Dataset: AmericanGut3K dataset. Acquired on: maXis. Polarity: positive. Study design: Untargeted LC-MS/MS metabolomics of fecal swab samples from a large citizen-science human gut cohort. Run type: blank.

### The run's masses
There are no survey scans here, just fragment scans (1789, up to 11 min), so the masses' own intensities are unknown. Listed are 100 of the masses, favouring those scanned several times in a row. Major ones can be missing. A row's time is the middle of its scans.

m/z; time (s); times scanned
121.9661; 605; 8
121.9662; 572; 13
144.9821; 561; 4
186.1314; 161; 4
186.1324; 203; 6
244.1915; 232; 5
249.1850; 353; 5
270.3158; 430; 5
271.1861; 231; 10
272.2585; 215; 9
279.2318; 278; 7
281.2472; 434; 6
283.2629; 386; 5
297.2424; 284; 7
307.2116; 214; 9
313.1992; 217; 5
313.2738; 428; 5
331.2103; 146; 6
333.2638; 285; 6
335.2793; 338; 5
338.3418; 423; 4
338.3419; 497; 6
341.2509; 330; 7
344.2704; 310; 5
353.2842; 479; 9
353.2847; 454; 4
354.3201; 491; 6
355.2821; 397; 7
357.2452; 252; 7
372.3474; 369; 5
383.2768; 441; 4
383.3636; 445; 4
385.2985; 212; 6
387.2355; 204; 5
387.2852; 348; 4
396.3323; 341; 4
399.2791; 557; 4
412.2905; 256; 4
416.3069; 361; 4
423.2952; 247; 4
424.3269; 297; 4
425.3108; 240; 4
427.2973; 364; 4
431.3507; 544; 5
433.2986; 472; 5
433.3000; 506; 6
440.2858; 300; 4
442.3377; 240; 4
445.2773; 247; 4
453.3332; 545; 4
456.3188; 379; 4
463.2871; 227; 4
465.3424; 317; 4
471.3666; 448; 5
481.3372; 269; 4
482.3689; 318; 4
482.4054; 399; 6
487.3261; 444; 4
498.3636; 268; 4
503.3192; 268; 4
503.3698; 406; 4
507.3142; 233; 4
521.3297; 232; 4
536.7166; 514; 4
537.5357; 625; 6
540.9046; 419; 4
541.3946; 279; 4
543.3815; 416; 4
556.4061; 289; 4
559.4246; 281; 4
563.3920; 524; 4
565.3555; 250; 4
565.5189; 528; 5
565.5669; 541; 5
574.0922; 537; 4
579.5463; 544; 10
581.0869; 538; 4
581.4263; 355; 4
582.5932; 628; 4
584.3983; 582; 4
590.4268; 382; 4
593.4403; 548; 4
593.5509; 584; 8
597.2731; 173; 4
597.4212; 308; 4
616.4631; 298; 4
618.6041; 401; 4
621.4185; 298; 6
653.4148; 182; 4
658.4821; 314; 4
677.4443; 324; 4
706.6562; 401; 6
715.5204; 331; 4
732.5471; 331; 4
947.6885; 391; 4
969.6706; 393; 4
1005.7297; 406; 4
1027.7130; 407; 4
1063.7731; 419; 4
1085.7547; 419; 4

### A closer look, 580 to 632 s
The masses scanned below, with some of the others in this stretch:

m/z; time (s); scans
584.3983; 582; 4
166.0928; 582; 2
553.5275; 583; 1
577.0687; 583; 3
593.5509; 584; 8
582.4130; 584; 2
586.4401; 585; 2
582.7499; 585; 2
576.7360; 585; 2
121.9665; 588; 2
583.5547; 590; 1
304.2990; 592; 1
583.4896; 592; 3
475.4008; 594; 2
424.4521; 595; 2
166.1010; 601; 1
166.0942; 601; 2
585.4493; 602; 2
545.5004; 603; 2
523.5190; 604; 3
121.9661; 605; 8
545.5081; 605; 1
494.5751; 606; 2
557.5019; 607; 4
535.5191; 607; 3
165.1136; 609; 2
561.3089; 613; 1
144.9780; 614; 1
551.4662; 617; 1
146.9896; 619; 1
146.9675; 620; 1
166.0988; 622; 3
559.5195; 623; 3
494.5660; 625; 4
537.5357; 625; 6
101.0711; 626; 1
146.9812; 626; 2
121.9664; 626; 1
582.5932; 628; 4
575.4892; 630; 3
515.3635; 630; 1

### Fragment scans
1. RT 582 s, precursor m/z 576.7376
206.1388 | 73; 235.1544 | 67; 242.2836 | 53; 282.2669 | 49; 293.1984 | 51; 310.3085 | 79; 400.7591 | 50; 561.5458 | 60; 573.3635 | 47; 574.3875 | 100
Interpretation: Formula: undetermined. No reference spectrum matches.

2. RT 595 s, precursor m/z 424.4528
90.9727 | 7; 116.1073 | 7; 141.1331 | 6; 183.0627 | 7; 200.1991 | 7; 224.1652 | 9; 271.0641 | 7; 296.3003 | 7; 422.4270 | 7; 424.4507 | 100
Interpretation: Tentative composition C28H58NO+. This scan alone may not settle the call.

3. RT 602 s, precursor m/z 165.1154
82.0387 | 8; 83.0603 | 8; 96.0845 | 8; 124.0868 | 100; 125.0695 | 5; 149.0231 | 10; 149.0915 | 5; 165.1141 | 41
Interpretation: Small ions: 83.0603 C4H7N2+. Formula: undetermined. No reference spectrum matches.

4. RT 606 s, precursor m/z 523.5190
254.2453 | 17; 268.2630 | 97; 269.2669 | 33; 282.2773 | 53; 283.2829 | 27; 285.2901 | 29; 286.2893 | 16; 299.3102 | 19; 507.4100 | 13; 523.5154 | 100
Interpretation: Tentative composition C33H67N2O2+.
Chance of each structure for C33H66N2O2 [M+H]+:
  N-[(hexadecanoylamino)methyl]hexadecanamide, CCCCCCCCCCCCCCCC(=O)NCNC(=O)CCCCCCCCCCCCCCC (0.38)
  N-[3-(pentadecanoylamino)propyl]pentadecanamide, CCCCCCCCCCCCCCC(=O)NCCCNC(=O)CCCCCCCCCCCCCC (0.04)
  other (0.58)

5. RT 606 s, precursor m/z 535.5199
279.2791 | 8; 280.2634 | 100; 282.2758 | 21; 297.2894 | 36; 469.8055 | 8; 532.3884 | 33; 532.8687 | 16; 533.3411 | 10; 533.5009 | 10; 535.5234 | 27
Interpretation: Tentative composition C34H67N2O2+.
Chance of each structure for C34H66N2O2 [M+H]+:
  N-[(E)-2-(hexadecanoylamino)ethenyl]hexadecanamide, CCCCCCCCCCCCCCCC(=O)NC=CNC(=O)CCCCCCCCCCCCCCC (0.20)
  other (0.80)

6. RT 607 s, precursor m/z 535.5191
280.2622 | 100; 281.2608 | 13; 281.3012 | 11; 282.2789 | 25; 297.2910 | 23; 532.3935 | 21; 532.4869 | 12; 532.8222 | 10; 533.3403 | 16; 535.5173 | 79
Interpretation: Tentative composition C34H67N2O2+.

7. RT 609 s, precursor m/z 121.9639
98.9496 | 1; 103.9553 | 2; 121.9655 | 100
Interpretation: Reads as inorganic or metal-containing ion. This scan alone may not settle the call.

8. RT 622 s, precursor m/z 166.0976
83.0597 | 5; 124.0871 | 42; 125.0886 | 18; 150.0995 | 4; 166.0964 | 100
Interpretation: Neutral losses: C2H2O to 124.0871. Ion C8H12N3O+, likely [M+H]+ of C8H11N3O; structure open.
Chance of each structure for C8H11N3O [M+H]+:
  CC(=O)Nc1ccc(C)c(N)n1 (in silico) (0.10)
  CC(=O)Nc1nc(N)ccc1C (in silico) (0.03)
  other (0.87)

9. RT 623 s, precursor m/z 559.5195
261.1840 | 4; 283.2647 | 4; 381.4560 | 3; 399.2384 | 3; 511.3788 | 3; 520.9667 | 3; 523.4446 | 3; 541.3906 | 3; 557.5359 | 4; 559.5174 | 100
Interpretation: Tentative composition C34H68N2NaO2+. Another ion of the same compound would help confirm this.

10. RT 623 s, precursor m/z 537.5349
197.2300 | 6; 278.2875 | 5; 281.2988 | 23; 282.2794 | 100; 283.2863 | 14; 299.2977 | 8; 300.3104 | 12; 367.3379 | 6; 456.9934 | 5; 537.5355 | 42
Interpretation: Tentatively N-[2-(hexadecanoylamino)ethyl]hexadecanamide, CCCCCCCCCCCCCCCC(=O)NCCNC(=O)CCCCCCCCCCCCCCC or a related isomer (C34H68N2O2, [M+H]+). This scan alone may not settle the call.

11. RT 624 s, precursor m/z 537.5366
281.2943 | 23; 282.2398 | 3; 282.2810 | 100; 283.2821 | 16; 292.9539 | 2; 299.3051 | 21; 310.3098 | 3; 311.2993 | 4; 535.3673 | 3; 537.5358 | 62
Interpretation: Ion formula C34H69N2O2+; adduct and structure open. This scan alone may not settle the call.

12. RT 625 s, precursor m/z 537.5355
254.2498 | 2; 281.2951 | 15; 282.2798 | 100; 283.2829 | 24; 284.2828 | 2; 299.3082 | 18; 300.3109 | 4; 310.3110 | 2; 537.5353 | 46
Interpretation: Tentatively N-[2-(hexadecanoylamino)ethyl]hexadecanamide, CCCCCCCCCCCCCCCC(=O)NCCNC(=O)CCCCCCCCCCCCCCC or a related isomer (C34H68N2O2, [M+H]+).

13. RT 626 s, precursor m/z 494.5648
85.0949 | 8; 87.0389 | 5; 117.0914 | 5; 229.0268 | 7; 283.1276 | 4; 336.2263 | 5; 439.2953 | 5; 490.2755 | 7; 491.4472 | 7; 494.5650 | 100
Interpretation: Tentative composition C34H72N+. This scan alone may not settle the call.

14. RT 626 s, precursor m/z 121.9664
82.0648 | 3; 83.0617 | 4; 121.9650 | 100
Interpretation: Reads as inorganic or metal-containing ion. This scan alone may not settle the call.

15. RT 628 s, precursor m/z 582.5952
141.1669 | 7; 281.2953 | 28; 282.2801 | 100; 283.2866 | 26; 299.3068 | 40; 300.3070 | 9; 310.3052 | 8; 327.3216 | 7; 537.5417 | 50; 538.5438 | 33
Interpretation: Tentatively N-[2-(hexadecanoylamino)ethyl]octadecanamide, CCCCCCCCCCCCCCCCCC(=O)NCCNC(=O)CCCCCCCCCCCCCCC or a related isomer (C36H72N2O2, [M+NH4]+). This scan alone may not settle the call.

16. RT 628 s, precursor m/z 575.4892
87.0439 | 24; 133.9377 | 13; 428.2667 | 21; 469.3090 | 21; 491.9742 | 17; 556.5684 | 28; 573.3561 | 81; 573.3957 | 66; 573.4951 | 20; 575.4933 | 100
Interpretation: Comes out with scan 10, and the two masses fit one molecule, C34H68N2O2, as [M+H]+ there and [M+K]+ here. The ion is then C34H68KN2O2+.

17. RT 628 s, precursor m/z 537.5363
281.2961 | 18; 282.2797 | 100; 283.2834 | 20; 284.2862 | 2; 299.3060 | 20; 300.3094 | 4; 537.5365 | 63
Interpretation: Tentatively N-[2-(hexadecanoylamino)ethyl]hexadecanamide, CCCCCCCCCCCCCCCC(=O)NCCNC(=O)CCCCCCCCCCCCCCC or a related isomer (C34H68N2O2, [M+H]+).

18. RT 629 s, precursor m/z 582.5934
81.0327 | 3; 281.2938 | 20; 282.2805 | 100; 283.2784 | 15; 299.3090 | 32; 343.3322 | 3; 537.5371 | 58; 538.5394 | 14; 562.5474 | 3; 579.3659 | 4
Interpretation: Neutral losses: C2H7N to 537.5371. Tentative composition C36H76N3O2+.

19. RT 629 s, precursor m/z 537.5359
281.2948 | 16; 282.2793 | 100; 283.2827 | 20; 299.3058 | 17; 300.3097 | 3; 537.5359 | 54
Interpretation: Tentatively N-[2-(hexadecanoylamino)ethyl]hexadecanamide, CCCCCCCCCCCCCCCC(=O)NCCNC(=O)CCCCCCCCCCCCCCC or a related isomer (C34H68N2O2, [M+H]+).

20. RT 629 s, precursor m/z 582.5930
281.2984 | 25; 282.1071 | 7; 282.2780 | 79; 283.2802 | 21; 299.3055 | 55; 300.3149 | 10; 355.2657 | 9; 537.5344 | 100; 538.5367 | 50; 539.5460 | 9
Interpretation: Neutral losses: C2H7N to 537.5344. Tentatively N-[2-(hexadecanoylamino)ethyl]octadecanamide, CCCCCCCCCCCCCCCCCC(=O)NCCNC(=O)CCCCCCCCCCCCCCC or a related isomer (C36H72N2O2, [M+NH4]+).

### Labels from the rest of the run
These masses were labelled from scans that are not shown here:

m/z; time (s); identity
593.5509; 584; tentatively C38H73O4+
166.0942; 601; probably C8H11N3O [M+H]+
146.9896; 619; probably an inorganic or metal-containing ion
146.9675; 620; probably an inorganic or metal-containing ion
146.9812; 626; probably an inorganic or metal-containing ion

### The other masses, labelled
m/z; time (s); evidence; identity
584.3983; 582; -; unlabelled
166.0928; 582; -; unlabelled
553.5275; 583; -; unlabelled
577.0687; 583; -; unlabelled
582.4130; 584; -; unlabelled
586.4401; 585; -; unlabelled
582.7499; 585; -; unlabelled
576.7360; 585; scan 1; unlabelled
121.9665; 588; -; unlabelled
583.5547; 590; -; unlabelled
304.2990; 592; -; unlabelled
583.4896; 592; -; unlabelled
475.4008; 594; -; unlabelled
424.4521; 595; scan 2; tentatively C28H58NO+
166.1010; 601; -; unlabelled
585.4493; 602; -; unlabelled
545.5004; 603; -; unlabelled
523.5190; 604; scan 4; tentatively C33H67N2O2+
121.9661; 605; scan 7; probably an inorganic or metal-containing ion
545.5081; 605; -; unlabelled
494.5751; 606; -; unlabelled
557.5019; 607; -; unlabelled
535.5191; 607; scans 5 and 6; tentatively C34H67N2O2+
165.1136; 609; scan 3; unlabelled
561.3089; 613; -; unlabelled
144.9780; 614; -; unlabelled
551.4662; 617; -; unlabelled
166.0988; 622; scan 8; probably C8H11N3O [M+H]+
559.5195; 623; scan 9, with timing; probably [M+Na]+ of the molecule that gives 537.5357 (tentatively N-[2-(hexadecanoylamino)ethyl]hexadecanamide or an isomer), usually a lab contaminant
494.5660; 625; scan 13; tentatively C34H72N+
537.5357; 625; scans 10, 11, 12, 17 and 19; tentatively N-[2-(hexadecanoylamino)ethyl]hexadecanamide or an isomer, C34H68N2O2 [M+H]+, usually a lab contaminant
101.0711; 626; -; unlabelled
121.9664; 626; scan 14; probably an inorganic or metal-containing ion
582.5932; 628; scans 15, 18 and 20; tentatively N-[2-(hexadecanoylamino)ethyl]octadecanamide or an isomer, C36H72N2O2 [M+NH4]+, usually a lab contaminant
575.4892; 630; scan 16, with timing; probably [M+K]+ of the molecule that gives 537.5357 (tentatively N-[2-(hexadecanoylamino)ethyl]hexadecanamide or an isomer), usually a lab contaminant
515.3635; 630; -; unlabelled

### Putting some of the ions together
- At 625 s, 3 masses probably come from one molecule, tentatively N-[2-(hexadecanoylamino)ethyl]hexadecanamide or an isomer (C34H68N2O2), usually a lab contaminant: 537.5357 [M+H]+, 559.5195 [M+Na]+ and 575.4892 [M+K]+.